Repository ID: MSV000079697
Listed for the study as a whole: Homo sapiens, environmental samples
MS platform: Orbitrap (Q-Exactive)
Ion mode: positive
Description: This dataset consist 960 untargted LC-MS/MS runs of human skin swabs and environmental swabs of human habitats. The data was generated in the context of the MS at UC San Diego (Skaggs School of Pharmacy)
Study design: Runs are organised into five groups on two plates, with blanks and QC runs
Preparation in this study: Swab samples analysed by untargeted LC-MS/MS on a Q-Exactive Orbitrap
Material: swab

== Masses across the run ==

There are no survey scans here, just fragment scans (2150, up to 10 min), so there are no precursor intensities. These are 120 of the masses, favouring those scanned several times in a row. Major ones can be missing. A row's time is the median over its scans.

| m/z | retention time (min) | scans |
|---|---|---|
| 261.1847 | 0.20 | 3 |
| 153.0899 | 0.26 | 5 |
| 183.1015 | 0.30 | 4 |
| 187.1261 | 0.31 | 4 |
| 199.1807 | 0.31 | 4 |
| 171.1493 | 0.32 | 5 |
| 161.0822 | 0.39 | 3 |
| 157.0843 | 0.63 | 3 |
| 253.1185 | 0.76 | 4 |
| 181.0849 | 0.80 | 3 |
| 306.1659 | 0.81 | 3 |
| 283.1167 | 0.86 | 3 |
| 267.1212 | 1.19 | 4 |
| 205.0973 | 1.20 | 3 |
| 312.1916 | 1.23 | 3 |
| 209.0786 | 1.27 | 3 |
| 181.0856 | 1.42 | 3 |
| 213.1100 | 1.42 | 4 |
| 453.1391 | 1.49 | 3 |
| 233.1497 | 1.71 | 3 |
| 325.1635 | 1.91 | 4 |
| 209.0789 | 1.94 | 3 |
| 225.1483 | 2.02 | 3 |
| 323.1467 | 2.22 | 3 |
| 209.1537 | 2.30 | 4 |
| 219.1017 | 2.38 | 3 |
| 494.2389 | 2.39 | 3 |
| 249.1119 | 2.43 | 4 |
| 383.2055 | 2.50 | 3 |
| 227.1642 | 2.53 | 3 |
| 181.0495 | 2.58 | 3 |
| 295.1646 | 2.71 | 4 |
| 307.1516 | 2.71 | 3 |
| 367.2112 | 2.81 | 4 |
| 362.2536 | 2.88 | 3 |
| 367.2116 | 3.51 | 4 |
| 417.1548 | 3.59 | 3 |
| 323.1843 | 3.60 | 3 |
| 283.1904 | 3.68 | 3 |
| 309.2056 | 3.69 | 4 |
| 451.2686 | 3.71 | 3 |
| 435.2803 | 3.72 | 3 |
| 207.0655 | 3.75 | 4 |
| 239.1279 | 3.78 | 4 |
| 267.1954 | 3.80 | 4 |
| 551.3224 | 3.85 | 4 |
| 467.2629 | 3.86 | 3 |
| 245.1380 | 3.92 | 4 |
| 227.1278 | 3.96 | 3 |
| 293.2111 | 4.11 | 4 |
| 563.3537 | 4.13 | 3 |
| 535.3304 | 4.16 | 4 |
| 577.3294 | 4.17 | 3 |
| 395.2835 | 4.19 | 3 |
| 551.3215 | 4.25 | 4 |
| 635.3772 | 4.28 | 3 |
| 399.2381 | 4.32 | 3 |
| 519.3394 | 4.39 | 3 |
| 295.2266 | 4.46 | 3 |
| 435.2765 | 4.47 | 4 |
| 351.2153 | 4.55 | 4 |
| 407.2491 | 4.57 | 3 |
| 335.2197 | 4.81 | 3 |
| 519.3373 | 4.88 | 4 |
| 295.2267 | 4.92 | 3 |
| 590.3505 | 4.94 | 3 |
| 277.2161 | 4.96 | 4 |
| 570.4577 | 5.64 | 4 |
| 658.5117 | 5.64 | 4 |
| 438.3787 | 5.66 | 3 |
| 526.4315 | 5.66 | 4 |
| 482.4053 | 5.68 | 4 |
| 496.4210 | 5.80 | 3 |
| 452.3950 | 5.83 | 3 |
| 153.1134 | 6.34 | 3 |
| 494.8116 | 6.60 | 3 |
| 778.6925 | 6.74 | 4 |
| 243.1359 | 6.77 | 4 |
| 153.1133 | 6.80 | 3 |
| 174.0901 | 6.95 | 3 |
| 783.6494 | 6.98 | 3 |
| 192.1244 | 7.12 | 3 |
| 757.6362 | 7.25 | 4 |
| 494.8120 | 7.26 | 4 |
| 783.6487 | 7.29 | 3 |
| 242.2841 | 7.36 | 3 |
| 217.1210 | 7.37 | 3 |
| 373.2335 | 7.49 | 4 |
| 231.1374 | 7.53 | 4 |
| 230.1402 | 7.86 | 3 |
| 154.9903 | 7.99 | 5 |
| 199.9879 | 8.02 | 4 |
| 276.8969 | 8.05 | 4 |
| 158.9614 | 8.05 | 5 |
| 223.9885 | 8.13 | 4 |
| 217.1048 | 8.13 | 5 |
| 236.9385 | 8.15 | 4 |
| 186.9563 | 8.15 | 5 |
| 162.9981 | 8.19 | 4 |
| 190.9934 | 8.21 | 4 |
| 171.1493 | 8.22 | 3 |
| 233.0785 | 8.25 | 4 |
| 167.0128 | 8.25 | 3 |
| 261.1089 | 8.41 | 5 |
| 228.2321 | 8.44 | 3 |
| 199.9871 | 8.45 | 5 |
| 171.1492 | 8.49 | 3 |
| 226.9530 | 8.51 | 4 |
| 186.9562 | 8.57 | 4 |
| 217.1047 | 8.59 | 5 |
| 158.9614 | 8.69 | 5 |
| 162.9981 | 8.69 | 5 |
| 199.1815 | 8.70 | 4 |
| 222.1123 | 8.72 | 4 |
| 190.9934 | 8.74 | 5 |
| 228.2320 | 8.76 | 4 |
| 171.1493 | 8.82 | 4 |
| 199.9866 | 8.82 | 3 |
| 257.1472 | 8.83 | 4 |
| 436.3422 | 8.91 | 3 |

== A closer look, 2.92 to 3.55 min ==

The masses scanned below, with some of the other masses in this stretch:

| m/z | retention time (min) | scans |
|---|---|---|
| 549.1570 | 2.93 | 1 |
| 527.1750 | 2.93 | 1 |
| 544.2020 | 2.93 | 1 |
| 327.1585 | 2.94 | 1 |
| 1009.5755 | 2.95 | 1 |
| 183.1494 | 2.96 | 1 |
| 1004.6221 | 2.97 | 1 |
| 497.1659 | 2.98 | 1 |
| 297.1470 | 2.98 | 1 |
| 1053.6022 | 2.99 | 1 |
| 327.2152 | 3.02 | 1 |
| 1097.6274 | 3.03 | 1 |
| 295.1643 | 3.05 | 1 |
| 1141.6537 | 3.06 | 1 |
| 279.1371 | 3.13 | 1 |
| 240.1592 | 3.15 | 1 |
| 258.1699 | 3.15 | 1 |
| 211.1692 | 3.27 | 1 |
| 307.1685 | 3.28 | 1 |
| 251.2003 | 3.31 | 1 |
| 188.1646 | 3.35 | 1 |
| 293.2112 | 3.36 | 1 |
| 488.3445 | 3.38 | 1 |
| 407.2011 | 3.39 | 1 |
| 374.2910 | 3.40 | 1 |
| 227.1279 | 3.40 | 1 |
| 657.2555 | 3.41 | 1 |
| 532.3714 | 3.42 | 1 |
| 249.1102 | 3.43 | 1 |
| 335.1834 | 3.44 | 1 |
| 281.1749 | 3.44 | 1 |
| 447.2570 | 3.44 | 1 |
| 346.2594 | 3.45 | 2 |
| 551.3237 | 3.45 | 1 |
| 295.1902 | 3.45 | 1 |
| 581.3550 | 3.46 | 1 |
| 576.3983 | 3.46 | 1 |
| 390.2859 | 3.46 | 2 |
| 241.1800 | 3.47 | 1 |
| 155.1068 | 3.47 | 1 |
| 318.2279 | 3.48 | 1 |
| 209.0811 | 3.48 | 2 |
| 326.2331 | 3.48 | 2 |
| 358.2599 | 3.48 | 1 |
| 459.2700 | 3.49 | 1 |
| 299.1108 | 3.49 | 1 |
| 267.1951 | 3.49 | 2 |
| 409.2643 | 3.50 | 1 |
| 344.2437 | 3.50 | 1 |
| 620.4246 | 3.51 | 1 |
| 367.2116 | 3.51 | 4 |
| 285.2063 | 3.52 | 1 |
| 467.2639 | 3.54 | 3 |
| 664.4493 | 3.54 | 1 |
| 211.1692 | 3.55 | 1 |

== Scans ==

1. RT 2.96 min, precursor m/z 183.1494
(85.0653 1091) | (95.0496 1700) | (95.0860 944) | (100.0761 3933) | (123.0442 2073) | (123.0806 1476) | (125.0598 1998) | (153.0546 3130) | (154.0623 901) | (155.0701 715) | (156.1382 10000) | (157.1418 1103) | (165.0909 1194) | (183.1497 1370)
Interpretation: Ion C10H19N2O+, likely [M+H]+ of C10H18N2O; structure open. Estimated probability 0.81.
Assigned peaks: 183.1497 = precursor; 156.1382 = C9H18NO+ loss of HCN; 100.0761 = C5H10NO+ loss of C5H9N; 95.0860 = C7H11+ loss of C3H8N2O; 95.0496 = C6H7O+ loss of C4H12N2; 85.0653 = C5H9O+ loss of C5H10N2

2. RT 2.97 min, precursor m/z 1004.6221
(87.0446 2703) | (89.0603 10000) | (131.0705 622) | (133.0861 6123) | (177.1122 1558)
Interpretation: [M+NH4]+ of C44H90O23, probably OCCOCCOCCOCCOCCOCCOCCOCCOCCOCCOCCOCCOCCOCCOCCOCCOCCOCCOCCOCCOCCOCCO. Estimated probability 0.75. Class: Organooxygen compounds.
Assigned peaks: 177.1122 = C8H17O4+ from *CCOCCOCCOCCO; 133.0861 = C6H13O3+ from *CCOCCOCCO; 131.0705 = C6H11O3+; 89.0603 = C4H9O2+ from *CCOCCO; 87.0446 = C4H7O2+
Possible structures for C44H90O23 [M+NH4]+ (probability): OCCOCCOCCOCCOCCOCCOCCOCCOCCOCCOCCOCCOCCOCCOCCOCCOCCOCCOCCOCCOCCOCCO: 75%; none of these: 25%

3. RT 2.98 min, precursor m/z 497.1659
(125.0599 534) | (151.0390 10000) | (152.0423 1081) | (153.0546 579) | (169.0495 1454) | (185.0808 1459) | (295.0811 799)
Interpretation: [M+H]+ of C23H28O12; a weak lead is COc1cc(C(=O)OCC2OC(Oc3cc(OC)c(OC)c(OC)c3)C(O)C(O)C2O)ccc1O or something close to it. Estimated probability 0.53. Class: Tannins.
Assigned peaks: 295.0811 = C14H15O7+; 185.0808 = C9H13O4+; 169.0495 = C8H9O4+; 153.0546 = C8H9O3+; 151.0390 = C8H7O3+; 125.0599 = C7H9O2+

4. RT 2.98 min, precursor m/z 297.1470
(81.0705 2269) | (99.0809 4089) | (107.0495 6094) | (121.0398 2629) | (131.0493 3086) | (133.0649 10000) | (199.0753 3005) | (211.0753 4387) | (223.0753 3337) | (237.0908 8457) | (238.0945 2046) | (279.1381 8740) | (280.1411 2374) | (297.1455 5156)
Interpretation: By mass alone: 107.0495 C7H7O+, 99.0809 C6H11O+, 81.0705 C6H9+.

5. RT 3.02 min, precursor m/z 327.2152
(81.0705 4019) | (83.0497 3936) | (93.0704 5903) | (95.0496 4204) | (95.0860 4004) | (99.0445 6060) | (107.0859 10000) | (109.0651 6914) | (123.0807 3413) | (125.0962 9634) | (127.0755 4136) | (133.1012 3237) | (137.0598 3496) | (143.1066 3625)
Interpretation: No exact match. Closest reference: FA 18:3;O2 ([M+H-H2O]+ 293.2111), shifted by +34.0055 (+H2O2). That gives C18H31O5+. Treat the relationship as a lead only.
Assigned peaks: 143.1066 = C8H15O2+; 133.1012 = C10H13+; 127.0755 = C7H11O2+; 109.0651 = C7H9O+; 107.0859 = C8H11+; 95.0860 = C7H11+; 95.0496 = C6H7O+; 93.0704 = C7H9+; 83.0497 = C5H7O+; 81.0705 = C6H9+

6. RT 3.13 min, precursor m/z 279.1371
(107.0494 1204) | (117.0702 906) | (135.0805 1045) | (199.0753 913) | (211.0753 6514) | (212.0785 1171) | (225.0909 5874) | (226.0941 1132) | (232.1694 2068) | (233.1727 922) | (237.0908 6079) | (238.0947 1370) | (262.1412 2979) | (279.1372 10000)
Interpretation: [M+H]+ of C19H18O2; a weak lead is Oc1ccc2cc1Oc1ccc(cc1)CCC=CC=CC2 or something close to it. Estimated probability 0.51.
Assigned peaks: 279.1372 = precursor; 237.0908 = C16H13O2+ loss of C3H6; 225.0909 = C15H13O2+ loss of C4H6; 211.0753 = C14H11O2+ loss of C5H8; 199.0753 = C13H11O2+ loss of C6H8; 117.0702 = C9H9+; 107.0494 = C7H7O+
Possible structures for C19H18O2 [M+H]+ (probability): Oc1ccc2cc1Oc1ccc(cc1)CCC=CC=CC2: 41%; Oc1ccc2cc1-c1cc(ccc1O)CCC=CC=CC2: 3%; none of these: 56%

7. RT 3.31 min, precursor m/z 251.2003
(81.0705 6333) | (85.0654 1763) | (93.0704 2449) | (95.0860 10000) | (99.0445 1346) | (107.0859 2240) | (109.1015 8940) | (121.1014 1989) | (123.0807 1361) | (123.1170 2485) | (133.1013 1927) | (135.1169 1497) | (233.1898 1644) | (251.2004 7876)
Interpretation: Ion formula C16H27O2+; adduct and structure open. Estimated probability 1.00.
Assigned peaks: 251.2004 = precursor; 233.1898 = C16H25O+ loss of H2O; 135.1169 = C10H15+; 133.1013 = C10H13+; 123.1170 = C9H15+; 121.1014 = C9H13+; 109.1015 = C8H13+; 107.0859 = C8H11+; 99.0445 = C5H7O2+; 95.0860 = C7H11+; 93.0704 = C7H9+; 85.0654 = C5H9O+; 81.0705 = C6H9+

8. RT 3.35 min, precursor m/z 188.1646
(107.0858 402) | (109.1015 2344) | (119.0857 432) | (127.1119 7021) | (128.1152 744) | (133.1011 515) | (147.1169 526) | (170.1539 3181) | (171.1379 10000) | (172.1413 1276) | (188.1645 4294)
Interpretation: [M+H]+ of C10H21NO2; best candidate, uncertain: NAE 8:0, CCCCCCCC(=O)NCCO. Estimated probability 0.53.
Assigned peaks: 188.1645 = precursor; 171.1379 = C10H19O2+ loss of NH3; 170.1539 = C10H20NO+ loss of H2O; 127.1119 = C8H15O+ loss of C2H7NO; 109.1015 = C8H13+; 107.0858 = C8H11+
Possible structures for C10H21NO2 [M+H]+ (probability): NAE 8:0, CCCCCCCC(=O)NCCO: 53%; 2-aminoethyl octanoate, CCCCCCCC(=O)OCCN (in silico): 3%; none of these: 44%

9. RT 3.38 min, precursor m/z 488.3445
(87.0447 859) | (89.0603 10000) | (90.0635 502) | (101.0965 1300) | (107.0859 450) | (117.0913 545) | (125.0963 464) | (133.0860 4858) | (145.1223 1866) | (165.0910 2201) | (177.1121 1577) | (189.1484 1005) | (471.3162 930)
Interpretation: Ion C22H50NO10+, likely [M+NH4]+ of C22H46O10; structure open. Estimated probability 0.86. Class: Organooxygen compounds.
Assigned peaks: 471.3162 = C22H47O10+ loss of NH3; 189.1484 = C10H21O3+; 177.1121 = C8H17O4+; 165.0910 = C10H13O2+; 145.1223 = C8H17O2+; 133.0860 = C6H13O3+; 117.0913 = C6H13O2+; 107.0859 = C8H11+; 101.0965 = C6H13O+; 89.0603 = C4H9O2+; 87.0447 = C4H7O2+
Possible structures for C22H46O10 [M+NH4]+ (probability): CCCCOCCOCCOCCOCCOCCOCCOCCOCCOCCO: 38%; CC(C)COCCOCCOCCOCCOCCOCCOCCOCCOCCO: 4%; CCC(C)OCCOCCOCCOCCOCCOCCOCCOCCOCCO: 3%; none of these: 55%

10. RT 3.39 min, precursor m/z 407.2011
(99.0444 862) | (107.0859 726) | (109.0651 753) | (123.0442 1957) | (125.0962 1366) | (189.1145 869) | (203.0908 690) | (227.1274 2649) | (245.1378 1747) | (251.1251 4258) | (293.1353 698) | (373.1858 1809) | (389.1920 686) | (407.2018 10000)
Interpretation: Mass differences fit H2O to 389.1920. By mass alone: 123.0442 C7H7O2+, 109.0651 C7H9O+, 107.0859 C8H11+, 99.0444 C5H7O2+.

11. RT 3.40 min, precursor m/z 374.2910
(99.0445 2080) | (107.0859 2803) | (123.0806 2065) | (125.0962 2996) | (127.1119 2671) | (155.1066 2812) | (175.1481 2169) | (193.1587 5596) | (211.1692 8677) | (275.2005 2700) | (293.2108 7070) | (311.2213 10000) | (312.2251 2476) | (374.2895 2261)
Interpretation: Tentative composition C20H40NO5+. This scan alone may not settle the call. Estimated probability 0.85.
Assigned peaks: 374.2895 = precursor; 311.2213 = C18H31O4+; 293.2108 = C18H29O3+; 275.2005 = C18H27O2+; 211.1692 = C13H23O2+; 193.1587 = C13H21O+; 175.1481 = C13H19+; 155.1066 = C9H15O2+; 127.1119 = C8H15O+; 107.0859 = C8H11+; 99.0445 = C5H7O2+

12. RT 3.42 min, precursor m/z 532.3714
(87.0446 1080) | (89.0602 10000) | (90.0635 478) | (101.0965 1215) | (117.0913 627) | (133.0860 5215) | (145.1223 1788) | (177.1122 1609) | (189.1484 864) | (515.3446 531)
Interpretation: Tentative composition C24H54NO11+. This scan alone may not settle the call. Estimated probability 0.75.
Assigned peaks: 515.3446 = C24H51O11+ loss of NH3; 189.1484 = C10H21O3+; 177.1122 = C8H17O4+; 145.1223 = C8H17O2+; 133.0860 = C6H13O3+; 117.0913 = C6H13O2+; 101.0965 = C6H13O+; 89.0602 = C4H9O2+; 87.0446 = C4H7O2+

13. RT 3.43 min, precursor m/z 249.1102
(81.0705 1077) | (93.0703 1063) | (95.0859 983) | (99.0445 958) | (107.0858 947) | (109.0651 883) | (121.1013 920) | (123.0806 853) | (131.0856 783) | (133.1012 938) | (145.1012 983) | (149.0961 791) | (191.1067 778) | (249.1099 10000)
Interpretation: Ion C12H18NaO4+, likely [M+Na]+ of C12H18O4; structure open. This scan alone may not settle the call. Estimated probability 0.85.
Assigned peaks: 249.1099 = precursor; 191.1067 = C12H15O2+; 149.0961 = C10H13O+; 145.1012 = C11H13+; 133.1012 = C10H13+; 131.0856 = C10H11+; 121.1013 = C9H13+; 109.0651 = C7H9O+; 107.0858 = C8H11+; 99.0445 = C5H7O2+; 95.0859 = C7H11+; 93.0703 = C7H9+; 81.0705 = C6H9+

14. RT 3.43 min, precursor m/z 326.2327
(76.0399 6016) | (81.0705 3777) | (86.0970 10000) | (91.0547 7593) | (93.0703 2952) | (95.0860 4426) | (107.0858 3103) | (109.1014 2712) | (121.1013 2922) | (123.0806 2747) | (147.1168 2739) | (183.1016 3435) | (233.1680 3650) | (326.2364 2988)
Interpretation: A weak lead: FA 16:2;O amide of glycine, C18H31NO4, [M+H]+. Estimated probability 0.77.
Assigned peaks: 326.2364 = precursor; 183.1016 = C10H15O3+; 147.1168 = C11H15+; 121.1013 = C9H13+; 109.1014 = C8H13+; 107.0858 = C8H11+; 95.0860 = C7H11+; 93.0703 = C7H9+; 91.0547 = C7H7+; 86.0970 = C5H12N+; 81.0705 = C6H9+; 76.0399 = C2H6NO2+

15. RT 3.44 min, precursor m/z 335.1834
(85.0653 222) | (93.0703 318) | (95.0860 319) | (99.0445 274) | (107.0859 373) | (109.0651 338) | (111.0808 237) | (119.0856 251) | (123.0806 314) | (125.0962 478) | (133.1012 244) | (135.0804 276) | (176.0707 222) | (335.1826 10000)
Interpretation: Ion C17H28NaO5+, likely [M+Na]+ of C17H28O5; structure open. This scan alone may not settle the call. Estimated probability 0.75.
Assigned peaks: 335.1826 = precursor; 133.1012 = C10H13+; 119.0856 = C9H11+; 111.0808 = C7H11O+; 109.0651 = C7H9O+; 107.0859 = C8H11+; 99.0445 = C5H7O2+; 95.0860 = C7H11+; 93.0703 = C7H9+; 85.0653 = C5H9O+

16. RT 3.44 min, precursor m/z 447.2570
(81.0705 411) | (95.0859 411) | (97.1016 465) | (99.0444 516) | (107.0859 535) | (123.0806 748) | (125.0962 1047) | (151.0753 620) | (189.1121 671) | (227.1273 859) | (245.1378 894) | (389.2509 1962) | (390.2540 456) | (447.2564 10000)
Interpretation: Tentative composition C20H40NaO9+. This ion alone may not settle the call. Estimated probability 0.52.
Assigned peaks: 447.2564 = precursor; 389.2509 = C18H38NaO7+ loss of C2H2O2; 245.1378 = C12H21O5+; 227.1273 = C12H19O4+; 189.1121 = C9H17O4+; 151.0753 = C9H11O2+; 107.0859 = C8H11+; 99.0444 = C5H7O2+; 97.1016 = C7H13+; 95.0859 = C7H11+; 81.0705 = C6H9+

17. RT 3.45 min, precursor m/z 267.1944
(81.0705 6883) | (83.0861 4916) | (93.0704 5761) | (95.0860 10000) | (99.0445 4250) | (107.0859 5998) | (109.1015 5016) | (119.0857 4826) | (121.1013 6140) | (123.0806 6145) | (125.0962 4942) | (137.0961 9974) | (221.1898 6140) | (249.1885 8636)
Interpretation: Mass differences fit CH2O2 to 221.1898. By mass alone: 137.0961 C9H13O+, 121.1013 C9H13+, 119.0857 C9H11+, 109.1015 C8H13+, 107.0859 C8H11+, 99.0445 C5H7O2+, 95.0860 C7H11+, 93.0704 C7H9+, 83.0861 C6H11+, 81.0705 C6H9+.

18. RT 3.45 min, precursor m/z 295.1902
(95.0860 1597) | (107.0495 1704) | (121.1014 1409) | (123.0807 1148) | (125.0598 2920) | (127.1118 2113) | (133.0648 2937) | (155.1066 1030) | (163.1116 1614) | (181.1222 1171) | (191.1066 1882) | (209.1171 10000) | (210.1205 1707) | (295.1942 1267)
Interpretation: Ion C17H27O4+, likely [M+H]+ of C17H26O4; structure open. Estimated probability 0.89.
Assigned peaks: 209.1171 = C12H17O3+ loss of C5H10O; 191.1066 = C12H15O2+; 181.1222 = C11H17O2+; 163.1116 = C11H15O+; 155.1066 = C9H15O2+; 133.0648 = C9H9O+; 127.1118 = C8H15O+; 125.0598 = C7H9O2+; 121.1014 = C9H13+; 107.0495 = C7H7O+; 95.0860 = C7H11+

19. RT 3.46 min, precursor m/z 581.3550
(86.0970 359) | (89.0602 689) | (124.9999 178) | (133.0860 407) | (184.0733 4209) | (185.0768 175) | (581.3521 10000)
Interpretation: Tentative formulas, best first: C29H49N4O8+, score 0.12. By mass alone: 133.0860 C6H13O3+, 89.0602 C4H9O2+, 86.0970 C5H12N+. Commonly read as 89.0602 (polyethylene glycol unit), though other structures fit.

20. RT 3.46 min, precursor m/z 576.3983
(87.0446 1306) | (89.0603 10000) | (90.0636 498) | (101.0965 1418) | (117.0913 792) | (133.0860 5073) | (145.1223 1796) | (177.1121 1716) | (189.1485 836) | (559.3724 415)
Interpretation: Tentative composition C26H58NO12+. This scan alone may not settle the call. Estimated probability 0.62.
Assigned peaks: 189.1485 = C10H21O3+; 177.1121 = C8H17O4+; 145.1223 = C8H17O2+; 133.0860 = C6H13O3+; 117.0913 = C6H13O2+; 101.0965 = C6H13O+; 89.0603 = C4H9O2+; 87.0446 = C4H7O2+

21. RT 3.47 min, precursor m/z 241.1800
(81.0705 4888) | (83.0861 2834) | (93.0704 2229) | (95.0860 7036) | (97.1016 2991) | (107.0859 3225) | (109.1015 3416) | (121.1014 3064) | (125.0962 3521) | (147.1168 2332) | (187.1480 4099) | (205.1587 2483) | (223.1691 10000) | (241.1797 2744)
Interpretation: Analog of FA 18:2;O; mass difference -56.0626, -C4H8. Likely C14H24O3, observed as [M+H]+. Probably C4H8 fewer (shorter chain); the site is not known. The scaffold is a hypothesis.
Assigned peaks: 241.1797 = precursor; 223.1691 = C14H23O2+ loss of H2O; 205.1587 = C14H21O+ loss of 2 H2O; 187.1480 = C14H19+ loss of 3 H2O; 147.1168 = C11H15+; 121.1014 = C9H13+; 109.1015 = C8H13+; 107.0859 = C8H11+; 97.1016 = C7H13+; 95.0860 = C7H11+; 93.0704 = C7H9+; 83.0861 = C6H11+; 81.0705 = C6H9+

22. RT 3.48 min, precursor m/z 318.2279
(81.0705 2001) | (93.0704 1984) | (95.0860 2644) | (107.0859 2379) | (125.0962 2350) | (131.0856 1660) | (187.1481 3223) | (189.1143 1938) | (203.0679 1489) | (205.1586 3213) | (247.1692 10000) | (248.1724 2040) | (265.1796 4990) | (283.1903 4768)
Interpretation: Ion C16H32NO5+, likely [M+NH4]+ of C16H28O5; structure open. Estimated probability 0.98.
Assigned peaks: 283.1903 = C16H27O4+ loss of H2O + NH3; 265.1796 = C16H25O3+ loss of 2 H2O + NH3; 247.1692 = C16H23O2+; 205.1586 = C14H21O+; 187.1481 = C14H19+; 131.0856 = C10H11+; 107.0859 = C8H11+; 95.0860 = C7H11+; 93.0704 = C7H9+; 81.0705 = C6H9+

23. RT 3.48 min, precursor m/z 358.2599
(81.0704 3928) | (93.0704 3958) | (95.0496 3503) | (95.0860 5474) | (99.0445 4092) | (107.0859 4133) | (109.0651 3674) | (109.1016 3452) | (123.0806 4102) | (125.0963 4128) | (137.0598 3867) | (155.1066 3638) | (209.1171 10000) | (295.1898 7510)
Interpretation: Tentative composition C19H36NO5+. Estimated probability 0.59.
Assigned peaks: 295.1898 = C17H27O4+; 155.1066 = C9H15O2+; 137.0598 = C8H9O2+; 109.1016 = C8H13+; 109.0651 = C7H9O+; 107.0859 = C8H11+; 99.0445 = C5H7O2+; 95.0860 = C7H11+; 95.0496 = C6H7O+; 93.0704 = C7H9+; 81.0704 = C6H9+

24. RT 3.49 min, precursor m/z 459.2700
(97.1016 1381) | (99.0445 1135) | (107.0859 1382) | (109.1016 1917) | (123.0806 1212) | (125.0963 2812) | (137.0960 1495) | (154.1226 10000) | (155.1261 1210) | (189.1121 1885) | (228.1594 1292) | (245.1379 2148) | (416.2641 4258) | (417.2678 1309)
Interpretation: Ion C22H39N2O8+, likely [M+H]+ of C22H38N2O8; structure open. Estimated probability 0.93.
Assigned peaks: 416.2641 = C21H38NO7+ loss of HNCO; 245.1379 = C12H21O5+; 228.1594 = C12H22NO3+; 189.1121 = C9H17O4+; 154.1226 = C9H16NO+; 137.0960 = C9H13O+; 109.1016 = C8H13+; 107.0859 = C8H11+; 99.0445 = C5H7O2+; 97.1016 = C7H13+

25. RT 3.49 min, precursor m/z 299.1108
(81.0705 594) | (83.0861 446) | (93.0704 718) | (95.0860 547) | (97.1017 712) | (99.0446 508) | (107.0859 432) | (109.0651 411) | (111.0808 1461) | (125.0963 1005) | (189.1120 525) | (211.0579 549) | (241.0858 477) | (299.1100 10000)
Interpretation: [M+Na]+ of C12H20O7; best candidate, uncertain: Triethyl citrate, CCOC(=O)CC(O)(CC(=O)OCC)C(=O)OCC. Estimated probability 0.50.
Assigned peaks: 299.1100 = precursor; 211.0579 = C8H12NaO5+ loss of C4H8O2; 189.1120 = C9H17O4+; 111.0808 = C7H11O+; 109.0651 = C7H9O+; 107.0859 = C8H11+; 99.0446 = C5H7O2+; 97.1017 = C7H13+; 95.0860 = C7H11+; 93.0704 = C7H9+; 83.0861 = C6H11+; 81.0705 = C6H9+
Possible structures for C12H20O7 [M+Na]+ (probability): Triethyl citrate, CCOC(=O)CC(O)(CC(=O)OCC)C(=O)OCC: 50%; CCOC(=O)C(O)C1CCC(C(O)C(=O)OCC)O1: 4%; none of these: 46%

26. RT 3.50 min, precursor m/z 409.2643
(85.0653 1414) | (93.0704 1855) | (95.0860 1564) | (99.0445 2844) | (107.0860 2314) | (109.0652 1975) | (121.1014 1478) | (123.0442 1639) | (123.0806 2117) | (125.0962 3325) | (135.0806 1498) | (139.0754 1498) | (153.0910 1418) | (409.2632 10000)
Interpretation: By mass alone: 123.0442 C7H7O2+, 121.1014 C9H13+, 109.0652 C7H9O+, 107.0860 C8H11+, 99.0445 C5H7O2+, 95.0860 C7H11+, 93.0704 C7H9+, 85.0653 C5H9O+.

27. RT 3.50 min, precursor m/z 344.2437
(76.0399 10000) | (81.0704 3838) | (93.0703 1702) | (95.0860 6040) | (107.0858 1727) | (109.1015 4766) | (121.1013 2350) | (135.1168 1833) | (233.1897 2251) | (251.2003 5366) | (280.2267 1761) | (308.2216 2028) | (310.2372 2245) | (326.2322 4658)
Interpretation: Ion C18H34NO5+, likely [M+H]+ of C18H33NO5; structure open. Estimated probability 0.98. Class: Carboxylic acids and derivatives.
Assigned peaks: 326.2322 = C18H32NO4+ loss of H2O; 308.2216 = C18H30NO3+ loss of 2 H2O; 280.2267 = C17H30NO2+ loss of CH2O2 + H2O; 251.2003 = C16H27O2+ loss of C2H7NO3; 233.1897 = C16H25O+; 135.1168 = C10H15+; 121.1013 = C9H13+; 109.1015 = C8H13+; 107.0858 = C8H11+; 95.0860 = C7H11+; 93.0703 = C7H9+; 81.0704 = C6H9+; 76.0399 = C2H6NO2+
Possible structures for C18H33NO5 [M+H]+ (probability): O=C(O)CNC(=O)CCCCCCCCC(=O)CCCCCCO (in silico): 9%; 16-(carboxymethylamino)-16-oxohexadecanoic acid, O=C(O)CCCCCCCCCCCCCCC(=O)NCC(=O)O (in silico): 3%; none of these: 88%

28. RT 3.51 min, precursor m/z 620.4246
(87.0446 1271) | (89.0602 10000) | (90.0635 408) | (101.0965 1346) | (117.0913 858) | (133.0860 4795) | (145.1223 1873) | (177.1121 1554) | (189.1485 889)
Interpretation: Formula C28H58O13 ([M+NH4]+), rings plus double bonds: 0. No structure assigned.
Assigned peaks: 189.1485 = C10H21O3+; 177.1121 = C8H17O4+; 145.1223 = C8H17O2+; 133.0860 = C6H13O3+; 117.0913 = C6H13O2+; 101.0965 = C6H13O+; 89.0602 = C4H9O2+; 87.0446 = C4H7O2+

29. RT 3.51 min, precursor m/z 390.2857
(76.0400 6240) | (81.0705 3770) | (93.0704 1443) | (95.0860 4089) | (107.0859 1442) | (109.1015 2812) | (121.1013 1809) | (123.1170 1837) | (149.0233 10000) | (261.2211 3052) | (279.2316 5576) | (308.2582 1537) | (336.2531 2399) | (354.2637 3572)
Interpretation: Ion C20H40NO6+, likely [M+H]+ of C20H39NO6; structure open. This scan alone may not settle the call. Estimated probability 0.89.
Assigned peaks: 354.2637 = C20H36NO4+ loss of 2 H2O; 336.2531 = C20H34NO3+ loss of 3 H2O; 308.2582 = C19H34NO2+; 279.2316 = C18H31O2+; 261.2211 = C18H29O+; 149.0233 = C8H5O3+; 123.1170 = C9H15+; 121.1013 = C9H13+; 109.1015 = C8H13+; 107.0859 = C8H11+; 95.0860 = C7H11+; 93.0704 = C7H9+; 81.0705 = C6H9+; 76.0400 = C2H6NO2+
Possible structures for C20H39NO6 [M+H]+ (probability): O=C(O)CNC(=O)CCCCCCCC(O)C(O)CCCCCCCCO (in silico): 11%; none of these: 89%

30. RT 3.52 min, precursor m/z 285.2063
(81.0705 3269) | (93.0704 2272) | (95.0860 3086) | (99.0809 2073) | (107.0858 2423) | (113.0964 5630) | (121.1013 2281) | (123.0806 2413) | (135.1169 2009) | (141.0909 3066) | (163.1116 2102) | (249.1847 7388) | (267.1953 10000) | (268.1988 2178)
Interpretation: Ion C16H29O4+, likely [M+H]+ of C16H28O4; structure open. Estimated probability 0.73.
Assigned peaks: 267.1953 = C16H27O3+ loss of H2O; 249.1847 = C16H25O2+ loss of 2 H2O; 141.0909 = C8H13O2+; 135.1169 = C10H15+; 121.1013 = C9H13+; 113.0964 = C7H13O+; 107.0858 = C8H11+; 99.0809 = C6H11O+; 95.0860 = C7H11+; 93.0704 = C7H9+; 81.0705 = C6H9+

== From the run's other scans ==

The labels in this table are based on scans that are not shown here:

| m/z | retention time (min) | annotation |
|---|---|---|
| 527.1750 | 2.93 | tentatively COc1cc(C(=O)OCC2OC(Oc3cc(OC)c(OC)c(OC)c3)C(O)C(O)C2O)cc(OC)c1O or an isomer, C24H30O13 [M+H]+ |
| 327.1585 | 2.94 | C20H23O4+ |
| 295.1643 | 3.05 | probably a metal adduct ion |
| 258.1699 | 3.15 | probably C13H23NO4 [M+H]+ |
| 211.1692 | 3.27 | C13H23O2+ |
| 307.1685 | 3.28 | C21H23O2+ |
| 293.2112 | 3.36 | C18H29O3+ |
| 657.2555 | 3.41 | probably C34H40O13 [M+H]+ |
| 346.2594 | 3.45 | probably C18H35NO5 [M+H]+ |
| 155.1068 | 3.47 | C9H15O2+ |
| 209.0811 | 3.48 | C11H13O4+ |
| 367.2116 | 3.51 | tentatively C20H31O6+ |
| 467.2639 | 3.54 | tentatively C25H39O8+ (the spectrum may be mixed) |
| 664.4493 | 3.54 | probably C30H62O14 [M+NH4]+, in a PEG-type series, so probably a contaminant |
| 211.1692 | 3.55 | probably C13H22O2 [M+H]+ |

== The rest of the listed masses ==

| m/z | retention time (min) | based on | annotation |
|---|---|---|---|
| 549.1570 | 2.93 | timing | probably [M+Na]+ of the molecule that gives 527.1750 (C24H30O13) |
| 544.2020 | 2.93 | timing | probably [M+NH4]+ of the molecule that gives 527.1750 (C24H30O13) |
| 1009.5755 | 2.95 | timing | probably [M+Na]+ of the molecule that gives 1004.6221 (C44H90O23), usually a lab contaminant |
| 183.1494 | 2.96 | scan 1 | probably C10H18N2O [M+H]+ |
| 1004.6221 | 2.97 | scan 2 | likely OCCOCCOCCOCCOCCOCCOCCOCCOCCOCCOCCOCCOCCOCCOCCOCCOCCOCCOCCOCCOCCOCCO, C44H90O23 [M+NH4]+, usually a lab contaminant |
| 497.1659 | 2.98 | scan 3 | tentatively COc1cc(C(=O)OCC2OC(Oc3cc(OC)c(OC)c(OC)c3)C(O)C(O)C2O)ccc1O or an isomer, C23H28O12 [M+H]+ |
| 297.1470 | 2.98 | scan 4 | unknown |
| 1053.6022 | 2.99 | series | probably an ethoxylated polymer, one of a series 44.026 Da apart in neutral mass |
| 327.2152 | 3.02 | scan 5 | C18H31O5+ |
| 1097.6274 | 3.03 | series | probably an ethoxylated polymer, one of a series 44.026 Da apart in neutral mass |
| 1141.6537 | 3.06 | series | probably an ethoxylated polymer, one of a series 44.026 Da apart in neutral mass |
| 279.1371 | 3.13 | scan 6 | tentatively Oc1ccc2cc1Oc1ccc(cc1)CCC=CC=CC2 or an isomer, C19H18O2 [M+H]+ |
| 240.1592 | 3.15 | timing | probably [M+H-H2O]+ of the molecule that gives 258.1699 (C13H23NO4) |
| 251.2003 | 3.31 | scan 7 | C16H27O2+ |
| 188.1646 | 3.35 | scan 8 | tentatively NAE 8:0, C10H21NO2 [M+H]+ |
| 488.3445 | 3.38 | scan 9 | probably C22H46O10 [M+NH4]+, in a PEG-type series, so probably a contaminant |
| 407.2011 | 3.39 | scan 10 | unknown |
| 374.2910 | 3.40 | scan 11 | tentatively C20H40NO5+ |
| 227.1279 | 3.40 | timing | probably [M+H]+ of the molecule that gives 249.1102 (C12H18O4) |
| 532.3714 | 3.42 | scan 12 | tentatively C24H54NO11+, in a PEG-type series, so probably a contaminant |
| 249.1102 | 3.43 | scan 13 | probably C12H18O4 [M+Na]+ |
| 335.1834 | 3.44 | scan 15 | probably C17H28O5 [M+Na]+ |
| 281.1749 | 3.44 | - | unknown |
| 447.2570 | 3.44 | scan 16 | tentatively C20H40NaO9+ |
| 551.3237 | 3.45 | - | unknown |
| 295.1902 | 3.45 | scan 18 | probably C17H26O4 [M+H]+ |
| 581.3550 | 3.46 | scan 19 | unknown |
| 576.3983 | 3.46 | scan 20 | tentatively C26H58NO12+, in a PEG-type series, so probably a contaminant |
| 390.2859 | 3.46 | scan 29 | probably C20H39NO6 [M+H]+ |
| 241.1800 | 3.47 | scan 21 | probably C14H24O3 [M+H]+ |
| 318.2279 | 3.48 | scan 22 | probably C16H28O5 [M+NH4]+ |
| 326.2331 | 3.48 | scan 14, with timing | tentatively FA 16:2;O amide of glycine, C18H31NO4 [M+H]+, though it may just be [M+H-H2O]+ of the molecule that gives 344.2437 (C18H33NO5) |
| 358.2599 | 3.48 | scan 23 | tentatively C19H36NO5+ |
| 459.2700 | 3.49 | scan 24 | probably C22H38N2O8 [M+H]+ |
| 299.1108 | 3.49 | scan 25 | tentatively Triethyl citrate, C12H20O7 [M+Na]+, usually a lab contaminant |
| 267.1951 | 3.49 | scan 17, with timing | probably [M+H-H2O]+ of the molecule that gives 285.2063 (C16H28O4) |
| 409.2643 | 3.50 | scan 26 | unknown |
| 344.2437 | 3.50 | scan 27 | probably C18H33NO5 [M+H]+ |
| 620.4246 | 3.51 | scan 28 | probably C28H58O13 [M+NH4]+, in a PEG-type series, so probably a contaminant |
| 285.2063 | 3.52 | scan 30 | probably C16H28O4 [M+H]+ |

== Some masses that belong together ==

- At 2.93 min, 3 masses probably come from one molecule, tentatively COc1cc(C(=O)OCC2OC(Oc3cc(OC)c(OC)c(OC)c3)C(O)C(O)C2O)cc(OC)c1O or an isomer (C24H30O13): 527.1750 [M+H]+, 549.1570 [M+Na]+ and 544.2020 [M+NH4]+.
- At 2.97 min, 2 masses probably come from one molecule, likely OCCOCCOCCOCCOCCOCCOCCOCCOCCOCCOCCOCCOCCOCCOCCOCCOCCOCCOCCOCCOCCOCCO (C44H90O23), usually a lab contaminant: 1004.6221 [M+NH4]+ and 1009.5755 [M+Na]+.
- At 3.15 min, 2 masses probably come from one molecule, C13H23NO4: 258.1699 [M+H]+ and 240.1592 [M+H-H2O]+.
- At 3.43 min, 2 masses probably come from one molecule, C12H18O4: 249.1102 [M+Na]+ and 227.1279 [M+H]+.
- At 3.52 min, 2 masses probably come from one molecule, C16H28O4: 285.2063 [M+H]+ and 267.1951 [M+H-H2O]+.